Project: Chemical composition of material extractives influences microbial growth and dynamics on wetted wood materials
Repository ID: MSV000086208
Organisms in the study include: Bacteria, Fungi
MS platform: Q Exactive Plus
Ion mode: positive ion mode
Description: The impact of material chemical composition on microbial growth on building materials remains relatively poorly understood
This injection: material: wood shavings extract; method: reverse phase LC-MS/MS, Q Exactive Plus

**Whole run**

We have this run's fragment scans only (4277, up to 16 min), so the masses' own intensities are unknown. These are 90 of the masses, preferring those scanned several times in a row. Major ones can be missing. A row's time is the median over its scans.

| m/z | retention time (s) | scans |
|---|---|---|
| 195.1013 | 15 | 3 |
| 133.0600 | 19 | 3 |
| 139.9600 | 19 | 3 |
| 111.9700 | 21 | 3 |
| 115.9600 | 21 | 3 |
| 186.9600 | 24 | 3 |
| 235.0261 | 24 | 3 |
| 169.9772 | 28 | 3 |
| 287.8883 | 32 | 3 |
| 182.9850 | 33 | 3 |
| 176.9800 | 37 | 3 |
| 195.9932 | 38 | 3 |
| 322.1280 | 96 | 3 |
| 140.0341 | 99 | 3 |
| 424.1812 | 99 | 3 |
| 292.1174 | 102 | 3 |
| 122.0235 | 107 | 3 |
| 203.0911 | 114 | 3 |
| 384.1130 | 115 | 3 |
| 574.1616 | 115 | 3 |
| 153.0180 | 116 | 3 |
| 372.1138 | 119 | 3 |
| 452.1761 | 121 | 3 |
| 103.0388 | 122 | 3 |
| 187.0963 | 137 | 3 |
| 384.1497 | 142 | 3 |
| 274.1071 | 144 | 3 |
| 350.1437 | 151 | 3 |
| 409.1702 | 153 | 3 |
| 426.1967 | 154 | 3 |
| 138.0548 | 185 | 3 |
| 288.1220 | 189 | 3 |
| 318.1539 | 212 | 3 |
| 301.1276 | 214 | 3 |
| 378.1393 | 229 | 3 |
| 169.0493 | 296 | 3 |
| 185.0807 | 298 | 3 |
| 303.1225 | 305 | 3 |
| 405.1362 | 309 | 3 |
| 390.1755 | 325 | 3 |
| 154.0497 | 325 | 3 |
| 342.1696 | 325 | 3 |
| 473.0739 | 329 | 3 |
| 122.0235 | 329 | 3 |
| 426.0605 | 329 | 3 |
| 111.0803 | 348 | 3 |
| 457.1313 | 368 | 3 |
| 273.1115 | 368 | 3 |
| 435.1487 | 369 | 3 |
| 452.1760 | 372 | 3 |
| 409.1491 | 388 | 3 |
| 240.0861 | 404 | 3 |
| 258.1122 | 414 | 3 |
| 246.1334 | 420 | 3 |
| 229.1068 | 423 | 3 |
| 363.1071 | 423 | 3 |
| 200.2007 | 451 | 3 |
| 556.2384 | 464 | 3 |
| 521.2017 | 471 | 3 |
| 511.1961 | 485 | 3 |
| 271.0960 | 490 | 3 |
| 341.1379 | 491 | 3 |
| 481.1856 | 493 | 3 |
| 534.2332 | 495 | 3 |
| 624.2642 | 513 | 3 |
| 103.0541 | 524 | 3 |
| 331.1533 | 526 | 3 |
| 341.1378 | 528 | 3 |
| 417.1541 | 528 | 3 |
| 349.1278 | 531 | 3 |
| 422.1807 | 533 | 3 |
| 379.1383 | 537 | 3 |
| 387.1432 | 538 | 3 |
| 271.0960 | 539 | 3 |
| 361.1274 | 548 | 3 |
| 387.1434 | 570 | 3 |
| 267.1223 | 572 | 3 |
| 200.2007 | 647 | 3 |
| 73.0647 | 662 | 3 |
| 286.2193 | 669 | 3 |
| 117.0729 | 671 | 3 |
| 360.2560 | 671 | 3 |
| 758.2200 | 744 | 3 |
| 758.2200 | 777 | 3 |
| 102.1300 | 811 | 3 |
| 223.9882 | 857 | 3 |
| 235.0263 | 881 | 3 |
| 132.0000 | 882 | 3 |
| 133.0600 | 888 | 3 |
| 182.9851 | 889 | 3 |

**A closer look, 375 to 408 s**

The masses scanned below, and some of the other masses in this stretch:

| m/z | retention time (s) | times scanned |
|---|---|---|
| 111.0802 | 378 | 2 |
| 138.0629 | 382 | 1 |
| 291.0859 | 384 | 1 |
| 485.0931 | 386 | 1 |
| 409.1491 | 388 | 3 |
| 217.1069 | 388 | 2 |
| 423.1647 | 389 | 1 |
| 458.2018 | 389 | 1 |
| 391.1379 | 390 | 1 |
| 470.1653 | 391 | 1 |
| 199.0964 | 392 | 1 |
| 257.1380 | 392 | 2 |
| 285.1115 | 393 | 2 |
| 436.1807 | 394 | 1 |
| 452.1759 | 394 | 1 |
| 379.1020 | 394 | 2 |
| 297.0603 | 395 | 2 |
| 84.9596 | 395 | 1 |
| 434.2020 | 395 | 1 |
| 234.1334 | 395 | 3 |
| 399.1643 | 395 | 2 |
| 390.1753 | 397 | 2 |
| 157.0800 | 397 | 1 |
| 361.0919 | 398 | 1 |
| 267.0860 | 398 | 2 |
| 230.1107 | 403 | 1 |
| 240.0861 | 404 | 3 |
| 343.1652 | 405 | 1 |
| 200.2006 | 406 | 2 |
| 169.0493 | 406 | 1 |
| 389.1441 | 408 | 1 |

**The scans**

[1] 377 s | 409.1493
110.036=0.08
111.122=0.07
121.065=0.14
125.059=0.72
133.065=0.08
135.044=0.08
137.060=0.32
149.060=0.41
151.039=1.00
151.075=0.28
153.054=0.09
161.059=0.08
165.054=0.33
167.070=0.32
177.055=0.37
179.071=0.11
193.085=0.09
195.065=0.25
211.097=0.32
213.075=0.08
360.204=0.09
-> Likely formula C20H24O9 ([M+H]+, ion C20H25O9+).
Peaks:
  213.075 C10H13O5+
  211.097 C11H15O4+
  195.065 C10H11O4+
  193.085 C11H13O3+
  179.071 C10H11O3+
  177.055 C10H9O3+
  167.070 C9H11O3+
  165.054 C9H9O3+
  161.059 C10H9O2+
  153.054 C8H9O3+
  151.075 C9H11O2+
  151.039 C8H7O3+
  149.060 C9H9O2+
  137.060 C8H9O2+
  135.044 C8H7O2+
  133.065 C9H9O+
  125.059 C7H9O2+
  121.065 C8H9O+
Candidates for C20H24O9 [M+H]+, with the chance of each:
  8% COc1cc(C(=O)C(CO)Oc2ccc(C(O)C(O)CO)cc2OC)ccc1O (in silico)
  3% COc1cc(C(O)C(CO)Oc2c(OC)cc(C(=O)CO)cc2OC)ccc1O
  89% something else

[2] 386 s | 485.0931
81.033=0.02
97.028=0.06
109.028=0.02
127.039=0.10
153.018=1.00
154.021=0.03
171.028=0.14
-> Neutral formula C20H20O14 ([M+H]+); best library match [3,4,5-trihydroxy-6-(3,4,5-trihydroxybenzoyl)oxyoxan-2-yl]methyl 3,4,5-trihydroxybenzoate, SMILES Oc1c(O)cc(C(=O)OC2OC(COC(=O)c3cc(O)c(O)c(O)c3)C(O)C(O)C2O)cc1O. Isomers are not excluded. (Phenylpropanoids and polyketides > Tannins).
Peaks:
  171.028 C7H7O5+
  153.018 C7H5O4+
  127.039 C6H7O3+
  109.028 C6H5O2+
  97.028 C5H5O2+
  81.033 C5H5O+

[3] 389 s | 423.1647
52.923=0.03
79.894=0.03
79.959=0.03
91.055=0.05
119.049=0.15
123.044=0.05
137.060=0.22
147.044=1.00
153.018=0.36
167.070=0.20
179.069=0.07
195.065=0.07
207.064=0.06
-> Likely formula C21H26O9 ([M+H]+, ion C21H27O9+).
Peaks:
  207.064 C11H11O4+
  195.065 C10H11O4+
  179.069 C10H11O3+
  167.070 C9H11O3+
  153.018 C7H5O4+
  147.044 C9H7O2+
  137.060 C8H9O2+
  123.044 C7H7O2+
  119.049 C8H7O+
  91.055 C7H7+

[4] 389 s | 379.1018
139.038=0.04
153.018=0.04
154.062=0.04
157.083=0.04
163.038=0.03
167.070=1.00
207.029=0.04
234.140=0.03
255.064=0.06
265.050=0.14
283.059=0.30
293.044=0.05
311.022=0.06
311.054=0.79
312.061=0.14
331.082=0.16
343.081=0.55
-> Likely formula C18H18O9 ([M+H]+, ion C18H19O9+).
Peaks:
  343.081 C18H15O7+ (loss of 2 H2O)
  331.082 C17H15O7+ (loss of CH4O2)
  311.054 C17H11O6+
  293.044 C17H9O5+
  283.059 C16H11O5+
  265.050 C16H9O4+
  255.064 C15H11O4+
  207.029 C10H7O5+
  167.070 C9H11O3+

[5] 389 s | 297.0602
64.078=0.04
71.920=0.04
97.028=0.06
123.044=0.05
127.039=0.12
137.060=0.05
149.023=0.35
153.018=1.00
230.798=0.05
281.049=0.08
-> Ion formula probably C13H13O8+.
Peaks:
  153.018 C7H5O4+
  149.023 C8H5O3+
  137.060 C8H9O2+
  127.039 C6H7O3+
  123.044 C7H7O2+
  97.028 C5H5O2+

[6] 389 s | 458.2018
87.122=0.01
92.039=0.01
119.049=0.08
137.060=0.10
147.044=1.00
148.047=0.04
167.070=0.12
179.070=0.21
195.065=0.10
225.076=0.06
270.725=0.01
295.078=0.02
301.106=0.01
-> Tentatively COc1cc(C(O)C(CO)Oc2c(OC)cc(C(O)C(O)CO)cc2OC)ccc1O or a related isomer (C21H28O10, [M+NH4]+).
Peaks:
  225.076 C11H13O5+
  195.065 C10H11O4+
  179.070 C10H11O3+
  167.070 C9H11O3+
  147.044 C9H7O2+
  137.060 C8H9O2+
  119.049 C8H7O+
Candidates for C21H28O10 [M+NH4]+, with the chance of each:
  24% COc1cc(C(O)C(CO)Oc2c(OC)cc(C(O)C(O)CO)cc2OC)ccc1O
  76% something else

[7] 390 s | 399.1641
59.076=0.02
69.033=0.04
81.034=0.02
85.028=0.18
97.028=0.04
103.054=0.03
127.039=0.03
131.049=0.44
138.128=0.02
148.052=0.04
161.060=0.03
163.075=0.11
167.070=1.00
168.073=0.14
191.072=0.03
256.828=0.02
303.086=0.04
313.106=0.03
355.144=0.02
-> Composition C19H27O9+; not identified further.
Peaks:
  167.070 C9H11O3+
  163.075 C10H11O2+
  131.049 C9H7O+
  85.028 C4H5O2+
  69.033 C4H5O+

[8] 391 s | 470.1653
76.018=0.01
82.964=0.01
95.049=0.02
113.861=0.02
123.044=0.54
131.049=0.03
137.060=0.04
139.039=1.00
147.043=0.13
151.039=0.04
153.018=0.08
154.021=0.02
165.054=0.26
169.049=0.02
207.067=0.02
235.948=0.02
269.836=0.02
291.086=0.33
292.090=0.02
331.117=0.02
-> Tentatively Catechin 7-O-glucopyranoside, OCC1OC(Oc2cc(O)c3c(c2)OC(c2ccc(O)c(O)c2)C(O)C3)C(O)C(O)C1O or a related isomer (C21H24O11, [M+NH4]+). Class: Flavonoids.
Peaks:
  291.086 C15H15O6+
  165.054 C9H9O3+
  153.018 C7H5O4+
  147.043 C9H7O2+
  139.039 C7H7O3+
  123.044 C7H7O2+
Candidates for C21H24O11 [M+NH4]+, with the chance of each:
  38% Catechin 7-O-glucopyranoside, OCC1OC(Oc2cc(O)c3c(c2)OC(c2ccc(O)c(O)c2)C(O)C3)C(O)C(O)C1O
  11% Catechin 3-O-glucose, OCC1OC(OC2Cc3c(O)cc(O)cc3OC2c2ccc(O)c(O)c2)C(O)C(O)C1O
  10% Catechin-5-O-glucoside, OCC1OC(Oc2cc(O)cc3c2CC(O)C(c2ccc(O)c(O)c2)O3)C(O)C(O)C1O
  4% Catechin 3'-glucoside, OCC1OC(Oc2cc(C3Oc4cc(O)cc(O)c4CC3O)ccc2O)C(O)C(O)C1O
  4% Catechin 4'-O-glucopyranoside, OCC1OC(Oc2ccc(C3Oc4cc(O)cc(O)c4CC3O)cc2O)C(O)C(O)C1O
  33% something else

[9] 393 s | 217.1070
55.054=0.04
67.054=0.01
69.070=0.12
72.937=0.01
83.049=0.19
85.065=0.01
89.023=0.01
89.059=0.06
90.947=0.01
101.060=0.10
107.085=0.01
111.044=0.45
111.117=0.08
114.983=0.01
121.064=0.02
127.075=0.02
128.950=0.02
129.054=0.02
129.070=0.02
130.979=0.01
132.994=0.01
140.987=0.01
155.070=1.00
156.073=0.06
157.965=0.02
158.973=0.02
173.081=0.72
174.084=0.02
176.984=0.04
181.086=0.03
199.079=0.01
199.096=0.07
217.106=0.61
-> Composition C10H17O5+; not identified further.
Peaks:
  217.106 C10H17O5+ precursor
  199.096 C10H15O4+ (loss of H2O)
  173.081 C8H13O4+ (loss of C2H4O)
  155.070 C8H11O3+ (loss of C2H6O2)
  111.117 C8H15+
  111.044 C6H7O2+
  101.060 C5H9O2+
  89.059 C4H9O2+
  83.049 C5H7O+
  69.070 C5H9+
  55.054 C4H7+

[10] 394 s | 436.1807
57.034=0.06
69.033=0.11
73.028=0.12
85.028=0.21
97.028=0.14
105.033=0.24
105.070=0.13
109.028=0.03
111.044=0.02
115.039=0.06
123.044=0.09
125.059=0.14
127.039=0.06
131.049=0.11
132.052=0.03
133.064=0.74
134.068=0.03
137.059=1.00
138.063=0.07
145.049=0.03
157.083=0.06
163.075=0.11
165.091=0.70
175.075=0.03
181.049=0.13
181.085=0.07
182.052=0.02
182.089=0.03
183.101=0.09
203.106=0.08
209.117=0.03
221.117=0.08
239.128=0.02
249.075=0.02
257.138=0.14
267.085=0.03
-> Ion formula probably C18H30NO11+.
Peaks:
  257.138 C13H21O5+
  221.117 C13H17O3+
  203.106 C13H15O2+
  183.101 C10H15O3+
  181.085 C10H13O3+
  181.049 C9H9O4+
  165.091 C10H13O2+
  163.075 C10H11O2+
  137.059 C8H9O2+
  133.064 C9H9O+
  131.049 C9H7O+
  127.039 C6H7O3+
  125.059 C7H9O2+
  123.044 C7H7O2+
  115.039 C5H7O3+
  105.070 C8H9+
  105.033 C7H5O+
  97.028 C5H5O2+
  85.028 C4H5O2+
  73.028 C3H5O2+
  69.033 C4H5O+
  57.034 C3H5O+

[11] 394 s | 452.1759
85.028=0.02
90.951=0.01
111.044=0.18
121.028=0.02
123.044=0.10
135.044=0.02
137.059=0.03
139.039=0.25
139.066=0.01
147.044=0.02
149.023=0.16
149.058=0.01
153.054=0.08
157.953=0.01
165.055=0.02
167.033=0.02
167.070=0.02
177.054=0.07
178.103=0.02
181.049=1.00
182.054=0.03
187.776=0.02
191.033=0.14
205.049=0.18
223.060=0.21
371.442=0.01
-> Likely formula C18H26O12 ([M+NH4]+, ion C18H30NO12+). Class: Prenol lipids.
Peaks:
  223.060 C11H11O5+
  205.049 C11H9O4+
  191.033 C10H7O4+
  181.049 C9H9O4+
  177.054 C10H9O3+
  153.054 C8H9O3+
  149.023 C8H5O3+
  139.039 C7H7O3+
  123.044 C7H7O2+
  111.044 C6H7O2+
Candidates for C18H26O12 [M+NH4]+, with the chance of each:
  35% COC(=O)CC1C(C(=O)OC)=COC(OC2OC(CO)C(O)C(O)C2O)C1=CCO
  65% something else

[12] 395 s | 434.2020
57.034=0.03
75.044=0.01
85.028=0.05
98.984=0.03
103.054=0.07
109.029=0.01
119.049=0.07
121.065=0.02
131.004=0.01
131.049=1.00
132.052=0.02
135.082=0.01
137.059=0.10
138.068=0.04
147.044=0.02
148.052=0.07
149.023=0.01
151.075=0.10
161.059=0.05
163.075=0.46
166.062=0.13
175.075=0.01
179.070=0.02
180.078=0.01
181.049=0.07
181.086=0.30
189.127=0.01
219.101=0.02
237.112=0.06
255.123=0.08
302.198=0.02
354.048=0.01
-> Tentatively COc1cc(C=CCO)ccc1OC(CO)COC1OC(CO)C(O)C(O)C1O or a related isomer (C19H28O10, [M+NH4]+).
Peaks:
  255.123 C13H19O5+
  237.112 C13H17O4+
  181.086 C10H13O3+
  181.049 C9H9O4+
  166.062 C9H10O3+•
  163.075 C10H11O2+
  161.059 C10H9O2+
  151.075 C9H11O2+
  137.059 C8H9O2+
  131.049 C9H7O+
  119.049 C8H7O+
  103.054 C8H7+
  85.028 C4H5O2+
Candidates for C19H28O10 [M+NH4]+, with the chance of each:
  28% COc1cc(C=CCO)ccc1OC(CO)COC1OC(CO)C(O)C(O)C1O
  13% COc1cc(C=CCOC(CO)COC2OC(CO)C(O)C(O)C2O)ccc1O
  59% something else

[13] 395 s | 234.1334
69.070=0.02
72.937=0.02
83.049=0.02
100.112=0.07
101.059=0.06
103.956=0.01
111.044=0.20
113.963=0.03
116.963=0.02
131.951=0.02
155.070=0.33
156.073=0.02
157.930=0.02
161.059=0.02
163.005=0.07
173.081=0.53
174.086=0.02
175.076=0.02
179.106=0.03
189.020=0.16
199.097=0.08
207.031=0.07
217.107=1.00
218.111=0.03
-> Composition C10H20NO5+; not identified further.
Peaks:
  217.107 C10H17O5+ (loss of NH3)
  199.097 C10H15O4+ (loss of H2O + NH3)
  173.081 C8H13O4+ (loss of C2H7NO)
  155.070 C8H11O3+
  111.044 C6H7O2+
  101.059 C5H9O2+

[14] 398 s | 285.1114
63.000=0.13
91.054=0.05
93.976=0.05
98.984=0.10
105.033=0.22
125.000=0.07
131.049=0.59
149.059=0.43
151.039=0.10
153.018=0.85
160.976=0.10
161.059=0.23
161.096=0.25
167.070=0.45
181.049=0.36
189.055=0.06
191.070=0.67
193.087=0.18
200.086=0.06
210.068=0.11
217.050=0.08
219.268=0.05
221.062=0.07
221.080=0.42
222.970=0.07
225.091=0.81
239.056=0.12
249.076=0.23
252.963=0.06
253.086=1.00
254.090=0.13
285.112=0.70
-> Composition C17H17O4+; not identified further.
Peaks:
  285.112 C17H17O4+ precursor
  253.086 C16H13O3+ (loss of CH4O)
  225.091 C15H13O2+ (loss of C2H4O2)
  221.080 C12H13O4+ (loss of C5H4)
  217.050 C12H9O4+ (loss of C5H8)
  191.070 C11H11O3+ (loss of C6H6O)
  181.049 C9H9O4+
  167.070 C9H11O3+
  161.096 C11H13O+
  161.059 C10H9O2+
  153.018 C7H5O4+
  151.039 C8H7O3+
  149.059 C9H9O2+
  131.049 C9H7O+
  105.033 C7H5O+
  91.054 C7H7+

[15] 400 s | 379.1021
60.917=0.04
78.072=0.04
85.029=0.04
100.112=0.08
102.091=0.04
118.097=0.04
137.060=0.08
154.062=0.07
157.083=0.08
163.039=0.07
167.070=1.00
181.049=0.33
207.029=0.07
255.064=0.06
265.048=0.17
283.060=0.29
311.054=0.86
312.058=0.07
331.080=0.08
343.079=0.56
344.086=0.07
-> Likely formula C18H18O9 ([M+H]+, ion C18H19O9+).
Peaks:
  331.080 C17H15O7+ (loss of CH4O2)
  311.054 C17H11O6+
  283.060 C16H11O5+
  265.048 C16H9O4+
  207.029 C10H7O5+
  181.049 C9H9O4+
  167.070 C9H11O3+
  163.039 C9H7O3+
  137.060 C8H9O2+
  85.029 C4H5O2+

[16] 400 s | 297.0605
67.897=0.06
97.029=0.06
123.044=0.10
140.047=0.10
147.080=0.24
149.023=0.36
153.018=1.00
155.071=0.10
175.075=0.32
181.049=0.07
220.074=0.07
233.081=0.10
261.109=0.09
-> Ion formula probably C13H13O8+. Class: Benzene and substituted derivatives.
Peaks:
  181.049 C9H9O4+
  175.075 C11H11O2+
  153.018 C7H5O4+
  149.023 C8H5O3+
  147.080 C10H11O+
  123.044 C7H7O2+
  97.029 C5H5O2+

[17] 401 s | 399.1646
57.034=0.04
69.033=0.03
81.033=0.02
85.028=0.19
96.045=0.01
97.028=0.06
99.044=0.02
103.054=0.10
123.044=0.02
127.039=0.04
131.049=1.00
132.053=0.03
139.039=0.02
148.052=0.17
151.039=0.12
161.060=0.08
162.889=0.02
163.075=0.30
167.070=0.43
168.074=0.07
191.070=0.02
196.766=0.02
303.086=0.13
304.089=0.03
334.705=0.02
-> Elutes with scan 12, and the two masses fit one molecule, C19H28O10, as [M+NH4]+ there and [M+H-H2O]+ here. That would make the ion C19H27O9+.
Peaks:
  303.086 C16H15O6+
  167.070 C9H11O3+
  163.075 C10H11O2+
  161.060 C10H9O2+
  151.039 C8H7O3+
  148.052 C9H8O2+•
  131.049 C9H7O+
  103.054 C8H7+
  97.028 C5H5O2+
  85.028 C4H5O2+

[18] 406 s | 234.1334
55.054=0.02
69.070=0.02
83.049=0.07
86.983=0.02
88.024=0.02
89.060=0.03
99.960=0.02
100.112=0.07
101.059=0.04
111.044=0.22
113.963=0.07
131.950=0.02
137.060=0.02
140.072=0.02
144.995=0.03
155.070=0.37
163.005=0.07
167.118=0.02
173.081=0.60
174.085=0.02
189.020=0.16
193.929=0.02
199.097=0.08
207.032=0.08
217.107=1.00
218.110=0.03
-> Composition C10H20NO5+; not identified further.
Peaks:
  217.107 C10H17O5+ (loss of NH3)
  199.097 C10H15O4+ (loss of H2O + NH3)
  173.081 C8H13O4+ (loss of C2H7NO)
  155.070 C8H11O3+
  111.044 C6H7O2+
  83.049 C5H7O+

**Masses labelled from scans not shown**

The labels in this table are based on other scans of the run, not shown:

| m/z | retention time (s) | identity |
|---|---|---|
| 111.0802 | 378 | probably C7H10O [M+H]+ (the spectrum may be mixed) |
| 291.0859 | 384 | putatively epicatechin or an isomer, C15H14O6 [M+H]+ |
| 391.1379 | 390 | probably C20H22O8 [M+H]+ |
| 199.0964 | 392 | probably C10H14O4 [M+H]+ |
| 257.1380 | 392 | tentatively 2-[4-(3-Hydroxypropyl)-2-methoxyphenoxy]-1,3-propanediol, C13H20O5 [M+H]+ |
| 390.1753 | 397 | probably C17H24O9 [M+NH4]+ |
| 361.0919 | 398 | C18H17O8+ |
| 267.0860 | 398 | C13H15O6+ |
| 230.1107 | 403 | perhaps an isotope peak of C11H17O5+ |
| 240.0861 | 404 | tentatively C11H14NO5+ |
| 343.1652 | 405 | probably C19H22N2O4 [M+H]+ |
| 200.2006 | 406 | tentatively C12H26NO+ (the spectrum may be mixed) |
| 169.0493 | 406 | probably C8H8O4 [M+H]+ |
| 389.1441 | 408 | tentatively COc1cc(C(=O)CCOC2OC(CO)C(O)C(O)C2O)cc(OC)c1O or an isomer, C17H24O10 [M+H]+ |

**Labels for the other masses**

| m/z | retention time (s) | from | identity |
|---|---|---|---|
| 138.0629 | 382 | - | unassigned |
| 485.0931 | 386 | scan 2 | putatively [3,4,5-trihydroxy-6-(3,4,5-trihydroxybenzoyl)oxyoxan-2-yl]methyl 3,4,5-trihydroxybenzoate or an isomer, C20H20O14 [M+H]+ |
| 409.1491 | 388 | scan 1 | probably C20H24O9 [M+H]+ |
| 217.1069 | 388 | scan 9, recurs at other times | C10H17O5+ (perhaps background, or a peak's tail) |
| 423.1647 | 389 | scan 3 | probably C21H26O9 [M+H]+ |
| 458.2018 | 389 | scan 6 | tentatively COc1cc(C(O)C(CO)Oc2c(OC)cc(C(O)C(O)CO)cc2OC)ccc1O or an isomer, C21H28O10 [M+NH4]+ |
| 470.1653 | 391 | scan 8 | tentatively Catechin 7-O-glucopyranoside or an isomer, C21H24O11 [M+NH4]+ |
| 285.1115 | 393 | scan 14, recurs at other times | C17H17O4+ (perhaps background, or a peak's tail) |
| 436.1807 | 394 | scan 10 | tentatively C18H30NO11+ |
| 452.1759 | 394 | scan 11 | probably C18H26O12 [M+NH4]+ |
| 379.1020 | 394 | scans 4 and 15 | probably C18H18O9 [M+H]+ |
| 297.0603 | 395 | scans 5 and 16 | tentatively C13H13O8+ |
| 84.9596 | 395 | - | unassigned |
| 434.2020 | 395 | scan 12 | tentatively COc1cc(C=CCO)ccc1OC(CO)COC1OC(CO)C(O)C(O)C1O or an isomer, C19H28O10 [M+NH4]+ |
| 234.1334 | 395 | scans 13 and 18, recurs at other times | C10H20NO5+ (perhaps background, or a peak's tail) |
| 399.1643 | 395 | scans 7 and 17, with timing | probably [M+H-H2O]+ of the molecule that gives 434.2020 (tentatively COc1cc(C=CCO)ccc1OC(CO)COC1OC(CO)C(O)C(O)C1O or an isomer) |
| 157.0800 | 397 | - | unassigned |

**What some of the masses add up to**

- At 395 s, 2 masses probably come from one molecule, tentatively COc1cc(C=CCO)ccc1OC(CO)COC1OC(CO)C(O)C(O)C1O or an isomer (C19H28O10): 434.2020 [M+NH4]+ and 399.1643 [M+H-H2O]+.